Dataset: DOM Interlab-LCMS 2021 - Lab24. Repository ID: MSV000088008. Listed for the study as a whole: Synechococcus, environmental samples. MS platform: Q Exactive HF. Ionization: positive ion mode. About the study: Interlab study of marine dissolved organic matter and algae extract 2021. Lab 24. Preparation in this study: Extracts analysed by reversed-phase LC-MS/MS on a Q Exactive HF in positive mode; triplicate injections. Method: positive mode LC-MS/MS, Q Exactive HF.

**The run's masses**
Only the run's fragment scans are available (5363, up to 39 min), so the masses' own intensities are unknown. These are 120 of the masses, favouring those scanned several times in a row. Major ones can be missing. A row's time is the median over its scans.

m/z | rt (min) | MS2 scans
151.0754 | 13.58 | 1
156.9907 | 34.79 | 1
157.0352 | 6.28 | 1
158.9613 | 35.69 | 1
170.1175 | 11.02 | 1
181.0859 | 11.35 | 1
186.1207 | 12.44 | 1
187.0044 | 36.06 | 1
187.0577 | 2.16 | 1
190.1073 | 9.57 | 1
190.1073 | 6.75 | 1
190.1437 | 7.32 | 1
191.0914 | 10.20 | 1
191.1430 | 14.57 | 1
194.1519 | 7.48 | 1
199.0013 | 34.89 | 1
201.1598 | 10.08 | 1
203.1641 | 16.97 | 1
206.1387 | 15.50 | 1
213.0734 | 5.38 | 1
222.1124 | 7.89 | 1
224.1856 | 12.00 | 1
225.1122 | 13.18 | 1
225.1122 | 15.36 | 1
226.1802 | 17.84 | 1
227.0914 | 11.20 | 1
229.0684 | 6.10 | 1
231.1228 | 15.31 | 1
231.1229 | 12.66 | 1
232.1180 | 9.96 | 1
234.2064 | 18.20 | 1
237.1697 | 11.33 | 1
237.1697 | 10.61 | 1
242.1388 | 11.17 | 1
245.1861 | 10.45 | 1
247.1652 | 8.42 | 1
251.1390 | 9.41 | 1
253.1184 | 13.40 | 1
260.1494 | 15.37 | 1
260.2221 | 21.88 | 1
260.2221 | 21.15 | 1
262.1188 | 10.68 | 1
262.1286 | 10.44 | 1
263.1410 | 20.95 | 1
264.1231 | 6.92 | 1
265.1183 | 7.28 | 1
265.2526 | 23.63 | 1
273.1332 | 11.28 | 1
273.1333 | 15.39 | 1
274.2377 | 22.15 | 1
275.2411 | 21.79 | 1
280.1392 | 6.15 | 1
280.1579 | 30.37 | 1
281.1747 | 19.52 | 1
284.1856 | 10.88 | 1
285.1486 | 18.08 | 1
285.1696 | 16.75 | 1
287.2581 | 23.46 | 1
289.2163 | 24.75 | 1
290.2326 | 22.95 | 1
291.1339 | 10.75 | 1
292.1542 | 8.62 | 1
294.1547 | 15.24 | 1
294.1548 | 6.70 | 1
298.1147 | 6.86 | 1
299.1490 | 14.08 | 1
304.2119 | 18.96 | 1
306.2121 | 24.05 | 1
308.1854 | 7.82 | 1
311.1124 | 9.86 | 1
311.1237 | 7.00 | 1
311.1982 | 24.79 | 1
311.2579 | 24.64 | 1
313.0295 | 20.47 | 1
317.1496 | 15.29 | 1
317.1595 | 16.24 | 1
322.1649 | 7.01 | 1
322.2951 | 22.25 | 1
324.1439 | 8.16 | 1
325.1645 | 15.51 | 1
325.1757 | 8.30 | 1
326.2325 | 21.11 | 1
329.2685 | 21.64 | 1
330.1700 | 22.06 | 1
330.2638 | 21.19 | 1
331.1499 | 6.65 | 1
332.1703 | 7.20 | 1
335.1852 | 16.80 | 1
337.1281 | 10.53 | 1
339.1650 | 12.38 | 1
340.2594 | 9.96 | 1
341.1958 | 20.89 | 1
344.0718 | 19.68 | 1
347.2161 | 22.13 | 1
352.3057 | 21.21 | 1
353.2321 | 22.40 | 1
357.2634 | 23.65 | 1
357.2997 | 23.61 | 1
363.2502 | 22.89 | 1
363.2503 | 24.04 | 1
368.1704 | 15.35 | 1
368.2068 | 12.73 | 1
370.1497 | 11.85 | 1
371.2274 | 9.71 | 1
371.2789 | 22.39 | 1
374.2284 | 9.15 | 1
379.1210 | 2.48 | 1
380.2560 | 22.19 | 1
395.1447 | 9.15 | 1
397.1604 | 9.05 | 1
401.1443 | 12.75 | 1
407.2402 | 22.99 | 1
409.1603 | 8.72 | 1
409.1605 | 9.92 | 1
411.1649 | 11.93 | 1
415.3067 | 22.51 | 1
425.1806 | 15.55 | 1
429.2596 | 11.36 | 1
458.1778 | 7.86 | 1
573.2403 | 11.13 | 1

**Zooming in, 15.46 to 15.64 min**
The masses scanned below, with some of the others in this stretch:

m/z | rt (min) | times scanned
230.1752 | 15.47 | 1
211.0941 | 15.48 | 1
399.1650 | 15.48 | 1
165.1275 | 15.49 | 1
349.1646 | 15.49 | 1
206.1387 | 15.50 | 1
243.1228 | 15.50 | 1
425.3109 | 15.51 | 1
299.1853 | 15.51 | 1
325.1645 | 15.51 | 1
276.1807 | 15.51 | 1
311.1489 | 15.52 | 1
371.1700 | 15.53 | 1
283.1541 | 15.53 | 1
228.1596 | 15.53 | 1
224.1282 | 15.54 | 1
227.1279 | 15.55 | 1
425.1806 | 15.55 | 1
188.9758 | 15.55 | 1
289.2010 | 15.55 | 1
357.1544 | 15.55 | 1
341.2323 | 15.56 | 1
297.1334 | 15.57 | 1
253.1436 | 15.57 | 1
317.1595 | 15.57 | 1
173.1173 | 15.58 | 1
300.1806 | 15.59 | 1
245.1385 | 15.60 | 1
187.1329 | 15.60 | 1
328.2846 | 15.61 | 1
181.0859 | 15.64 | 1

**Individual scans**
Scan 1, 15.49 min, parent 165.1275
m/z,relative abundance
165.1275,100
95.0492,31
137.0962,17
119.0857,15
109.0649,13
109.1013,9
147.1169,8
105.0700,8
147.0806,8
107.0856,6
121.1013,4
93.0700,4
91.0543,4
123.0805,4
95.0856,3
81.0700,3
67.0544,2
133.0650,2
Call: Composition C11H17O+; not identified further.
Assigned peaks: 165.1275 C11H17O+ precursor | 147.1169 C11H15+ (loss of H2O) | 137.0962 C9H13O+ (loss of C2H4) | 123.0805 C8H11O+ (loss of C3H6) | 121.1013 C9H13+ (loss of C2H4O) | 119.0857 C9H11+ (loss of C2H6O) | 109.1013 C8H13+ (loss of C3H4O) | 109.0649 C7H9O+ (loss of C4H8) | 107.0856 C8H11+ (loss of C3H6O) | 105.0700 C8H9+ (loss of C3H8O) | 95.0856 C7H11+ (loss of C4H6O) | 95.0492 C6H7O+ (loss of C5H10) | 93.0700 C7H9+ (loss of C4H8O) | 91.0543 C7H7+ (loss of C4H10O) | 81.0700 C6H9+ (loss of C5H8O) | 67.0544 C5H7+ (loss of C6H10O)

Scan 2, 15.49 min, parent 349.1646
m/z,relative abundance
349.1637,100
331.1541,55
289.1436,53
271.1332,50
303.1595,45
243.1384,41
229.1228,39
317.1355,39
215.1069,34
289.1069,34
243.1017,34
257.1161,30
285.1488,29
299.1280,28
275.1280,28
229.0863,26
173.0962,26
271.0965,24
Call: C19H25O6+; most likely C19H24O6 as [M+H]+. No structure assigned.
Assigned peaks: 349.1637 C19H25O6+ precursor | 331.1541 C19H23O5+ (loss of H2O) | 303.1595 C18H23O4+ (loss of CH2O2) | 299.1280 C18H19O4+ | 289.1436 C17H21O4+ (loss of C2H4O2) | 289.1069 C16H17O5+ (loss of C3H8O) | 285.1488 C18H21O3+ (loss of CH2O2 + H2O) | 275.1280 C16H19O4+ (loss of C3H6O2) | 271.1332 C17H19O3+ (loss of C2H6O3) | 271.0965 C16H15O4+ | 243.1384 C16H19O2+ | 243.1017 C15H15O3+ | 229.1228 C15H17O2+ | 229.0863 C14H13O3+ | 215.1069 C14H15O2+ | 173.0962 C12H13O+

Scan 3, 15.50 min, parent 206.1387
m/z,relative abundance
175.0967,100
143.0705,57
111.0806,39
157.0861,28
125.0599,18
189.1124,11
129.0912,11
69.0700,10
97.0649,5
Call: C9H20NO4+; most likely C9H16O4 as [M+NH4]+. No structure assigned.
Chance of each structure for C9H16O4 [M+NH4]+: 7% Dimethyl pimelate, COC(=O)CCCCCC(=O)OC | 4% Azelaic acid, O=C(O)CCCCCCCC(=O)O | 3% dimethyl 2-butylpropanedioate, CCCCC(C(=O)OC)C(=O)OC | 86% other
Assigned peaks: 189.1124 C9H17O4+ (loss of NH3) | 175.0967 C8H15O4+ (loss of CH5N) | 157.0861 C8H13O3+ | 143.0705 C7H11O3+ | 129.0912 C7H13O2+ (loss of C2H7NO2) | 125.0599 C7H9O2+ | 111.0806 C7H11O+ | 97.0649 C6H9O+ | 69.0700 C5H9+

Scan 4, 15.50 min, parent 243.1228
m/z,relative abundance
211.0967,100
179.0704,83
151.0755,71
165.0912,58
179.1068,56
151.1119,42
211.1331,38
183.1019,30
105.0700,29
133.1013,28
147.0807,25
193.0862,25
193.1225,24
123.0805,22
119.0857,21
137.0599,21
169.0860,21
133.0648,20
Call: C12H19O5+; most likely C12H18O5 as [M+H]+. No structure assigned.
Assigned peaks: 211.0967 C11H15O4+ (loss of CH4O) | 193.0862 C11H13O3+ | 183.1019 C10H15O3+ (loss of C2H4O2) | 179.1068 C11H15O2+ (loss of CH2O2 + H2O) | 179.0704 C10H11O3+ | 169.0860 C9H13O3+ (loss of C3H6O2) | 165.0912 C10H13O2+ (loss of C2H6O3) | 151.1119 C10H15O+ (loss of C2H4O4) | 151.0755 C9H11O2+ (loss of C3H8O3) | 147.0807 C10H11O+ | 137.0599 C8H9O2+ | 133.1013 C10H13+ | 133.0648 C9H9O+ | 123.0805 C8H11O+ | 119.0857 C9H11+ | 105.0700 C8H9+

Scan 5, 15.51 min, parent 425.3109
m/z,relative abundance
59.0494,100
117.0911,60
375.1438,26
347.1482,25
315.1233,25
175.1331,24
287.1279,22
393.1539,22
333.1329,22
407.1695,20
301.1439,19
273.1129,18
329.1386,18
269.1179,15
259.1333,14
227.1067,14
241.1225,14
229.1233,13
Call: [M+H]+ of C21H44O8; best candidate, uncertain: PPG (7), CC(O)COC(C)COC(C)COC(C)COC(C)COC(C)COC(C)CO. Some main peaks are unassigned, so the spectrum may be mixed.

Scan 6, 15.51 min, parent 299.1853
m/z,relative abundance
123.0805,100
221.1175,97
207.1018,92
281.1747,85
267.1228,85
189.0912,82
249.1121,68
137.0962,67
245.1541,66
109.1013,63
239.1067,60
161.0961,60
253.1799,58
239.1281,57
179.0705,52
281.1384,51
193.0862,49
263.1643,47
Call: Composition C16H27O5+; not identified further.
Assigned peaks: 281.1747 C16H25O4+ (loss of H2O) | 263.1643 C16H23O3+ (loss of 2 H2O) | 253.1799 C15H25O3+ (loss of CH2O2) | 245.1541 C16H21O2+ (loss of 3 H2O) | 239.1281 C13H19O4+ (loss of C3H8O) | 221.1175 C13H17O3+ | 161.0961 C11H13O+ | 137.0962 C9H13O+ | 123.0805 C8H11O+ | 109.1013 C8H13+

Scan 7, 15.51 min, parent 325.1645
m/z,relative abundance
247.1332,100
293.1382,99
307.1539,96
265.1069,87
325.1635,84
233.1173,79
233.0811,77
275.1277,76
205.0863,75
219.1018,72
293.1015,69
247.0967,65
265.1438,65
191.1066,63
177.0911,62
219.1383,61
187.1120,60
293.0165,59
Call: C17H25O6+; most likely C17H24O6 as [M+H]+. No structure assigned.
Assigned peaks: 325.1635 C17H25O6+ precursor | 307.1539 C17H23O5+ (loss of H2O) | 293.1382 C16H21O5+ (loss of CH4O) | 275.1277 C16H19O4+ | 265.1438 C15H21O4+ (loss of C2H4O2) | 265.1069 C14H17O5+ (loss of C3H8O) | 247.1332 C15H19O3+ (loss of C2H6O3) | 247.0967 C14H15O4+ | 233.1173 C14H17O3+ (loss of C3H8O3) | 219.1383 C14H19O2+ | 219.1018 C13H15O3+ | 205.0863 C12H13O3+ | 191.1066 C12H15O2+ | 187.1120 C13H15O+ | 177.0911 C11H13O2+

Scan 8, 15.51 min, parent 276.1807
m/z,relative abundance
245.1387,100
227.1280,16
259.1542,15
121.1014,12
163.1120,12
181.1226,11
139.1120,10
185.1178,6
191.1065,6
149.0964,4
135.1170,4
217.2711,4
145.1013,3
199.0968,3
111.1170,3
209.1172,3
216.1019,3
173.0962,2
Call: Composition C13H26NO5+; not identified further.
Assigned peaks: 259.1542 C13H23O5+ (loss of NH3) | 245.1387 C12H21O5+ (loss of CH5N) | 227.1280 C12H19O4+ | 191.1065 C12H15O2+ | 185.1178 C10H17O3+ (loss of C3H9NO2) | 181.1226 C11H17O2+ | 163.1120 C11H15O+ | 149.0964 C10H13O+ | 139.1120 C9H15O+ | 135.1170 C10H15+ | 121.1014 C9H13+

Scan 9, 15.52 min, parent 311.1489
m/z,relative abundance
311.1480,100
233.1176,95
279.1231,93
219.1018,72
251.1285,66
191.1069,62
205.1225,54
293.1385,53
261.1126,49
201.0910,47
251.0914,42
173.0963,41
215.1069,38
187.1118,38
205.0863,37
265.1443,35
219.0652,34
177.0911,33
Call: Composition C16H23O6+; not identified further.
Assigned peaks: 311.1480 C16H23O6+ precursor | 293.1385 C16H21O5+ (loss of H2O) | 279.1231 C15H19O5+ (loss of CH4O) | 265.1443 C15H21O4+ (loss of CH2O2) | 261.1126 C15H17O4+ | 251.1285 C14H19O4+ (loss of C2H4O2) | 251.0914 C13H15O5+ (loss of C3H8O) | 233.1176 C14H17O3+ (loss of C2H6O3) | 219.1018 C13H15O3+ (loss of C3H8O3) | 215.1069 C14H15O2+ | 205.1225 C13H17O2+ | 205.0863 C12H13O3+ | 201.0910 C13H13O2+ | 191.1069 C12H15O2+ | 187.1118 C13H15O+ | 177.0911 C11H13O2+ | 173.0963 C12H13O+

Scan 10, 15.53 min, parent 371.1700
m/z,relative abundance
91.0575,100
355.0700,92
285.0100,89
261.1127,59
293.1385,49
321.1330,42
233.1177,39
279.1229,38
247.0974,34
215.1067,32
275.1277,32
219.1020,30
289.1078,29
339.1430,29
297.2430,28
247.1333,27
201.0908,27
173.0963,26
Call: C18H27O8+; most likely C18H26O8 as [M+H]+. No structure assigned.
Assigned peaks: 321.1330 C17H21O6+ | 293.1385 C16H21O5+ (loss of C2H6O3) | 289.1078 C16H17O5+ | 279.1229 C15H19O5+ (loss of C3H8O3) | 275.1277 C16H19O4+ | 261.1127 C15H17O4+ | 247.1333 C15H19O3+ | 233.1177 C14H17O3+ | 219.1020 C13H15O3+ | 201.0908 C13H13O2+ | 173.0963 C12H13O+

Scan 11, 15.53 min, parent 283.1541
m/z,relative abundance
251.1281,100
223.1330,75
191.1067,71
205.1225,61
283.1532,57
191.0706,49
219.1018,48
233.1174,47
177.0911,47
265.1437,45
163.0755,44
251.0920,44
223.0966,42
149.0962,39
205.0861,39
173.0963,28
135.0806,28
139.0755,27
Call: Composition C15H23O5+; not identified further.
Assigned peaks: 283.1532 C15H23O5+ precursor | 265.1437 C15H21O4+ (loss of H2O) | 251.1281 C14H19O4+ (loss of CH4O) | 233.1174 C14H17O3+ | 223.1330 C13H19O3+ (loss of C2H4O2) | 223.0966 C12H15O4+ (loss of C3H8O) | 219.1018 C13H15O3+ | 205.1225 C13H17O2+ (loss of C2H6O3) | 205.0861 C12H13O3+ | 191.1067 C12H15O2+ (loss of C3H8O3) | 177.0911 C11H13O2+ | 173.0963 C12H13O+ | 163.0755 C10H11O2+ | 149.0962 C10H13O+ | 139.0755 C8H11O2+ | 135.0806 C9H11O+

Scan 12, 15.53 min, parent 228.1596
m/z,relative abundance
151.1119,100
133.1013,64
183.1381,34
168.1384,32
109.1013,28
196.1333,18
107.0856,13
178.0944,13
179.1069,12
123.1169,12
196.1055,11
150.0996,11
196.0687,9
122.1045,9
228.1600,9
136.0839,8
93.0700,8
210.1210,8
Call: Composition C12H22NO3+; not identified further.
Assigned peaks: 228.1600 C12H22NO3+ precursor | 196.1333 C11H18NO2+ (loss of CH4O) | 183.1381 C11H19O2+ (loss of CH3NO) | 179.1069 C11H15O2+ | 168.1384 C10H18NO+ (loss of C2H4O2) | 151.1119 C10H15O+ (loss of C2H7NO2) | 133.1013 C10H13+ | 123.1169 C9H15+ | 109.1013 C8H13+ | 107.0856 C8H11+ | 93.0700 C7H9+

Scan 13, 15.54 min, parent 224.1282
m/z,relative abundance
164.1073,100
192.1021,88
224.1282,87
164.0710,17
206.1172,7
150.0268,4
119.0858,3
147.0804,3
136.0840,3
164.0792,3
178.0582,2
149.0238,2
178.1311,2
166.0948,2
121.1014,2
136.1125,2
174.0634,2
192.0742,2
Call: Composition C12H18NO3+; not identified further.
Assigned peaks: 224.1282 C12H18NO3+ precursor | 206.1172 C12H16NO2+ (loss of H2O) | 192.1021 C11H14NO2+ (loss of CH4O) | 164.1073 C10H14NO+ (loss of C2H4O2) | 164.0710 C9H10NO2+ (loss of C3H8O)

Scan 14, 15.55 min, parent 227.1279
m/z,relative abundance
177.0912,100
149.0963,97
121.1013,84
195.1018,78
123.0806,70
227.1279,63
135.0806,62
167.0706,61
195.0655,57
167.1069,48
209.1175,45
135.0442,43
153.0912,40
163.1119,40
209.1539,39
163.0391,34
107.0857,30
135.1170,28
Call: Composition C12H19O4+; not identified further.
Assigned peaks: 227.1279 C12H19O4+ precursor | 209.1175 C12H17O3+ (loss of H2O) | 195.1018 C11H15O3+ (loss of CH4O) | 177.0912 C11H13O2+ | 167.1069 C10H15O2+ (loss of C2H4O2) | 167.0706 C9H11O3+ (loss of C3H8O) | 163.1119 C11H15O+ (loss of CH2O2 + H2O) | 153.0912 C9H13O2+ (loss of C3H6O2) | 149.0963 C10H13O+ (loss of C2H6O3) | 135.1170 C10H15+ (loss of C2H4O4) | 135.0806 C9H11O+ (loss of C3H8O3) | 123.0806 C8H11O+ | 121.1013 C9H13+ | 107.0857 C8H11+

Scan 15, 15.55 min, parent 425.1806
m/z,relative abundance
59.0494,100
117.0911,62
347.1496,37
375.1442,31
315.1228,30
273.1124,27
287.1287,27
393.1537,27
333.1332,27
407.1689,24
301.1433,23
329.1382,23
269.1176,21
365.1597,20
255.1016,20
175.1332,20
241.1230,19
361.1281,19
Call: C21H29O9+; most likely C21H28O9 as [M+H]+. No structure assigned.
Assigned peaks: 393.1537 C20H25O8+ (loss of CH4O) | 375.1442 C20H23O7+ | 365.1597 C19H25O7+ (loss of C2H4O2) | 361.1281 C19H21O7+ | 347.1496 C19H23O6+ (loss of C2H6O3) | 333.1332 C18H21O6+ (loss of C3H8O3) | 329.1382 C19H21O5+ | 315.1228 C18H19O5+ | 301.1433 C18H21O4+ | 287.1287 C17H19O4+ | 273.1124 C16H17O4+ | 241.1230 C16H17O2+ | 175.1332 C9H19O3+ | 117.0911 C6H13O2+ | 59.0494 C3H7O+

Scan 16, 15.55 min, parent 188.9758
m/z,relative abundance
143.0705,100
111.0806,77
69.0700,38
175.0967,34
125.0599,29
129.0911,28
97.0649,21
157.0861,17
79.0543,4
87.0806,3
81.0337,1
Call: No confident formula. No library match.

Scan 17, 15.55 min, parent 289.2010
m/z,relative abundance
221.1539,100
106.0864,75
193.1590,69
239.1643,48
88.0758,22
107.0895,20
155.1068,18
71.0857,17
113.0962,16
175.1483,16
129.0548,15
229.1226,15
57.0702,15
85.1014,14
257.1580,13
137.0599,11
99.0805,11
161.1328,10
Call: C15H29O5+; most likely C15H28O5 as [M+H]+. No structure assigned.
Assigned peaks: 239.1643 C14H23O3+ | 221.1539 C14H21O2+ | 193.1590 C13H21O+ | 175.1483 C13H19+ | 161.1328 C12H17+ | 155.1068 C9H15O2+ | 137.0599 C8H9O2+ | 129.0548 C6H9O3+ | 113.0962 C7H13O+ | 99.0805 C6H11O+ | 85.1014 C6H13+ | 71.0857 C5H11+ | 57.0702 C4H9+

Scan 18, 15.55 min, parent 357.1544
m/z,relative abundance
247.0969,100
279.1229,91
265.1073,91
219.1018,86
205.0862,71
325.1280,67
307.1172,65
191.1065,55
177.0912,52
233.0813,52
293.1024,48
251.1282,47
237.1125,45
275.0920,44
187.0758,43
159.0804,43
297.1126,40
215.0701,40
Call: C17H25O8+; most likely C17H24O8 as [M+H]+. No structure assigned.
Assigned peaks: 325.1280 C16H21O7+ (loss of CH4O) | 307.1172 C16H19O6+ | 293.1024 C15H17O6+ | 279.1229 C15H19O5+ (loss of C2H6O3) | 275.0920 C15H15O5+ | 265.1073 C14H17O5+ (loss of C3H8O3) | 251.1282 C14H19O4+ | 247.0969 C14H15O4+ | 237.1125 C13H17O4+ | 219.1018 C13H15O3+ | 205.0862 C12H13O3+ | 191.1065 C12H15O2+ | 187.0758 C12H11O2+ | 177.0912 C11H13O2+ | 159.0804 C11H11O+

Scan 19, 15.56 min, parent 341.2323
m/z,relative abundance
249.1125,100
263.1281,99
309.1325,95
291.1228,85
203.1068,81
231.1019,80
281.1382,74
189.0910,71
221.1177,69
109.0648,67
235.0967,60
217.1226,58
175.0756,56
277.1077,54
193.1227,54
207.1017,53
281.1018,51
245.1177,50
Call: Tentative composition C19H33O5+. Another ion of the same compound would help confirm this. Some main peaks are unassigned, so the spectrum may be mixed.

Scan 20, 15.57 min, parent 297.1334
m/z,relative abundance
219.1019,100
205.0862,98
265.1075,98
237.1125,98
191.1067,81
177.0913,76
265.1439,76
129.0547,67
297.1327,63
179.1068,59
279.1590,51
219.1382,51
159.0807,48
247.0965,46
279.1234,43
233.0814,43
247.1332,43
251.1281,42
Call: Composition C15H21O6+; not identified further.
Assigned peaks: 297.1327 C15H21O6+ precursor | 279.1234 C15H19O5+ (loss of H2O) | 265.1075 C14H17O5+ (loss of CH4O) | 251.1281 C14H19O4+ (loss of CH2O2) | 247.0965 C14H15O4+ | 237.1125 C13H17O4+ (loss of C2H4O2) | 233.0814 C13H13O4+ | 219.1382 C14H19O2+ (loss of CH2O4) | 219.1019 C13H15O3+ (loss of C2H6O3) | 205.0862 C12H13O3+ (loss of C3H8O3) | 191.1067 C12H15O2+ | 179.1068 C11H15O2+ | 177.0913 C11H13O2+ | 159.0807 C11H11O+ | 129.0547 C6H9O3+

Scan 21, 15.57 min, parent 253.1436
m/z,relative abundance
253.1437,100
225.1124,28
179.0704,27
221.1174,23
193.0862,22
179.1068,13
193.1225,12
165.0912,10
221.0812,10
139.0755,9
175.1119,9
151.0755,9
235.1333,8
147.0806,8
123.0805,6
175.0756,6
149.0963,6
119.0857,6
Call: Composition C14H21O4+; not identified further.
Assigned peaks: 253.1437 C14H21O4+ precursor | 235.1333 C14H19O3+ (loss of H2O) | 225.1124 C12H17O4+ (loss of C2H4) | 221.1174 C13H17O3+ (loss of CH4O) | 193.1225 C12H17O2+ (loss of C2H4O2) | 193.0862 C11H13O3+ (loss of C3H8O) | 179.1068 C11H15O2+ (loss of C3H6O2) | 179.0704 C10H11O3+ (loss of C4H10O) | 175.1119 C12H15O+ (loss of C2H6O3) | 175.0756 C11H11O2+ | 165.0912 C10H13O2+ (loss of C4H8O2) | 151.0755 C9H11O2+ | 149.0963 C10H13O+ | 147.0806 C10H11O+ | 139.0755 C8H11O2+ | 123.0805 C8H11O+ | 119.0857 C9H11+

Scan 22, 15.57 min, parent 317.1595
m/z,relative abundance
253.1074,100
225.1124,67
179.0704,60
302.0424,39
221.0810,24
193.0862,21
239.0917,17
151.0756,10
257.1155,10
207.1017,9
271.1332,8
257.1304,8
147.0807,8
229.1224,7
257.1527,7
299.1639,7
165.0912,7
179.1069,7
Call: C15H25O7+; most likely C15H24O7 as [M+H]+. No structure assigned.
Assigned peaks: 253.1074 C13H17O5+ | 239.0917 C12H15O5+ | 225.1124 C12H17O4+ (loss of C3H8O3) | 221.0810 C12H13O4+ | 207.1017 C12H15O3+ | 179.1069 C11H15O2+ | 165.0912 C10H13O2+ | 151.0756 C9H11O2+ | 147.0807 C10H11O+

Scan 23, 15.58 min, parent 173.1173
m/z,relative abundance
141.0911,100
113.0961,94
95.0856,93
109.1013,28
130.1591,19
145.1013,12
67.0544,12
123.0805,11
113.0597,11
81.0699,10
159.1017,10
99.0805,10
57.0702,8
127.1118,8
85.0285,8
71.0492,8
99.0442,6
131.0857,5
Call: C9H17O3+; most likely C9H16O3 as [M+H]+. No structure assigned.
Assigned peaks: 159.1017 C8H15O3+ (loss of CH2) | 141.0911 C8H13O2+ (loss of CH4O) | 127.1118 C8H15O+ (loss of CH2O2) | 123.0805 C8H11O+ | 113.0961 C7H13O+ (loss of C2H4O2) | 113.0597 C6H9O2+ (loss of C3H8O) | 109.1013 C8H13+ (loss of CH2O2 + H2O) | 99.0805 C6H11O+ (loss of C3H6O2) | 99.0442 C5H7O2+ (loss of C4H10O) | 95.0856 C7H11+ (loss of C2H6O3) | 85.0285 C4H5O2+ (loss of C5H12O) | 81.0699 C6H9+ (loss of C3H8O3) | 71.0492 C4H7O+ | 67.0544 C5H7+ | 57.0702 C4H9+

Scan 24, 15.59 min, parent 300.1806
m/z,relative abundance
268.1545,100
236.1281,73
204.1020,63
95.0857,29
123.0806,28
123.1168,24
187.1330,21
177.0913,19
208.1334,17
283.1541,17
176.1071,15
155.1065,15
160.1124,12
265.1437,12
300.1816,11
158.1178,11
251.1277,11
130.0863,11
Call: Composition C15H26NO5+; not identified further.
Assigned peaks: 300.1816 C15H26NO5+ precursor | 283.1541 C15H23O5+ (loss of NH3) | 268.1545 C14H22NO4+ (loss of CH4O) | 265.1437 C15H21O4+ (loss of H2O + NH3) | 251.1277 C14H19O4+ | 236.1281 C13H18NO3+ | 208.1334 C12H18NO2+ (loss of C3H8O3) | 204.1020 C12H14NO2+ | 187.1330 C10H19O3+ | 160.1124 C11H14N+ | 158.1178 C8H16NO2+ | 155.1065 C9H15O2+ | 130.0863 C6H12NO2+ | 123.1168 C9H15+ | 123.0806 C8H11O+ | 95.0857 C7H11+

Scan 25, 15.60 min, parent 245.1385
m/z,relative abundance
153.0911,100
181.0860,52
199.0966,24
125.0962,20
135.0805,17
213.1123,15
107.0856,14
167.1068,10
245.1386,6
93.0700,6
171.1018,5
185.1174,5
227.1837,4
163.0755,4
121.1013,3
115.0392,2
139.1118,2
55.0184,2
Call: Tentatively dimethyl 4-oxodecanedioate, COC(=O)CCCCCC(=O)CCC(=O)OC or a related isomer (C12H20O5, [M+H]+).
Chance of each structure for C12H20O5 [M+H]+: 38% dimethyl 4-oxodecanedioate, COC(=O)CCCCCC(=O)CCC(=O)OC | 4% dimethyl 5-oxodecanedioate, COC(=O)CCCCC(=O)CCCC(=O)OC | 3% dimethyl 2-(3-oxobutyl)hexanedioate, COC(=O)CCCC(CCC(C)=O)C(=O)OC | 55% other
Assigned peaks: 245.1386 C12H21O5+ precursor | 213.1123 C11H17O4+ (loss of CH4O) | 199.0966 C10H15O4+ (loss of C2H6O) | 185.1174 C10H17O3+ (loss of C2H4O2) | 181.0860 C10H13O3+ | 171.1018 C9H15O3+ (loss of C3H6O2) | 167.1068 C10H15O2+ (loss of C2H6O3) | 163.0755 C10H11O2+ | 153.0911 C9H13O2+ (loss of C3H8O3) | 135.0805 C9H11O+ | 125.0962 C8H13O+ | 107.0856 C8H11+ | 93.0700 C7H9+

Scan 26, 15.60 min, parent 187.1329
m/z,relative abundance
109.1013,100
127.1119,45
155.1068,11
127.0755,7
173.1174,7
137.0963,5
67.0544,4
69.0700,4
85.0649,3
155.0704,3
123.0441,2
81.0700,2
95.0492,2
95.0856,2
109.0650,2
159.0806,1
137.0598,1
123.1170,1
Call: Composition C10H19O3+; not identified further.
Assigned peaks: 173.1174 C9H17O3+ (loss of CH2) | 155.1068 C9H15O2+ (loss of CH4O) | 137.0963 C9H13O+ | 127.1119 C8H15O+ (loss of C2H4O2) | 127.0755 C7H11O2+ (loss of C3H8O) | 109.1013 C8H13+ (loss of C2H6O3)

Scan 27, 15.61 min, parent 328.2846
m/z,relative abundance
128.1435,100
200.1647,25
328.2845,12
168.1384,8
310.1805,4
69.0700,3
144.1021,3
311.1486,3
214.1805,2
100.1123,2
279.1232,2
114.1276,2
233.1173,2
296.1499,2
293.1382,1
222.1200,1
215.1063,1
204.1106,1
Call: Composition C19H38NO3+; not identified further.
Assigned peaks: 328.2845 C19H38NO3+ precursor | 200.1647 C11H22NO2+ | 168.1384 C10H18NO+ | 128.1435 C8H18N+

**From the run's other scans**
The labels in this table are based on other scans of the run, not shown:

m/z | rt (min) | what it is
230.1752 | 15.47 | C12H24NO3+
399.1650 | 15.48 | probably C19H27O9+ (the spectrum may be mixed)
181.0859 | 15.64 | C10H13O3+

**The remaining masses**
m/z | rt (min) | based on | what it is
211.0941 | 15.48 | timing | probably [M+Na]+ of the molecule that gives 206.1387 (C9H16O4)
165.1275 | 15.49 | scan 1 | C11H17O+
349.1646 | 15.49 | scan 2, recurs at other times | probably C19H24O6 [M+H]+ (perhaps background, or a peak's tail)
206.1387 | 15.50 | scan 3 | probably C9H16O4 [M+NH4]+
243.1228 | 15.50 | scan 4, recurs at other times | probably C12H18O5 [M+H]+ (perhaps background, or a peak's tail)
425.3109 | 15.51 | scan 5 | tentatively PPG (7), C21H44O8 [M+H]+ (the spectrum may be mixed), usually a lab contaminant
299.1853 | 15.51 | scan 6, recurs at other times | C16H27O5+ (perhaps background, or a peak's tail)
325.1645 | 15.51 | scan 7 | probably C17H24O6 [M+H]+
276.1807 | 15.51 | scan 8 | C13H26NO5+
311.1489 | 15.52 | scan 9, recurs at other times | C16H23O6+ (perhaps background, or a peak's tail)
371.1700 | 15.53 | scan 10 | probably C18H26O8 [M+H]+
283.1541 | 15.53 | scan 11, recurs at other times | C15H23O5+ (perhaps background, or a peak's tail)
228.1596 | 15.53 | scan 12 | C12H22NO3+
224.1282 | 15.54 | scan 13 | C12H18NO3+
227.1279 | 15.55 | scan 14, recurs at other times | C12H19O4+ (perhaps background, or a peak's tail)
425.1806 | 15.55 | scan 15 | probably C21H28O9 [M+H]+
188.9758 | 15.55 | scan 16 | unlabelled
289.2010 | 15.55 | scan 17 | probably C15H28O5 [M+H]+
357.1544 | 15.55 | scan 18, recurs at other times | probably C17H24O8 [M+H]+ (perhaps background, or a peak's tail)
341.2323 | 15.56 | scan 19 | tentatively C19H33O5+ (the spectrum may be mixed)
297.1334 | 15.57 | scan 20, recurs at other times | C15H21O6+ (perhaps background, or a peak's tail)
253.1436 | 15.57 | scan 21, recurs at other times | C14H21O4+ (perhaps background, or a peak's tail)
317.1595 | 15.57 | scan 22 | probably C15H24O7 [M+H]+
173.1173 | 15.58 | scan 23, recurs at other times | probably C9H16O3 [M+H]+ (perhaps background, or a peak's tail)
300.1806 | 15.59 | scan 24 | C15H26NO5+
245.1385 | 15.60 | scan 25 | tentatively dimethyl 4-oxodecanedioate or an isomer, C12H20O5 [M+H]+
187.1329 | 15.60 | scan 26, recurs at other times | C10H19O3+ (perhaps background, or a peak's tail)
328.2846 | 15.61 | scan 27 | C19H38NO3+

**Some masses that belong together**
- At 15.50 min, 2 masses probably come from one molecule, C9H16O4: 206.1387 [M+NH4]+ and 211.0941 [M+Na]+.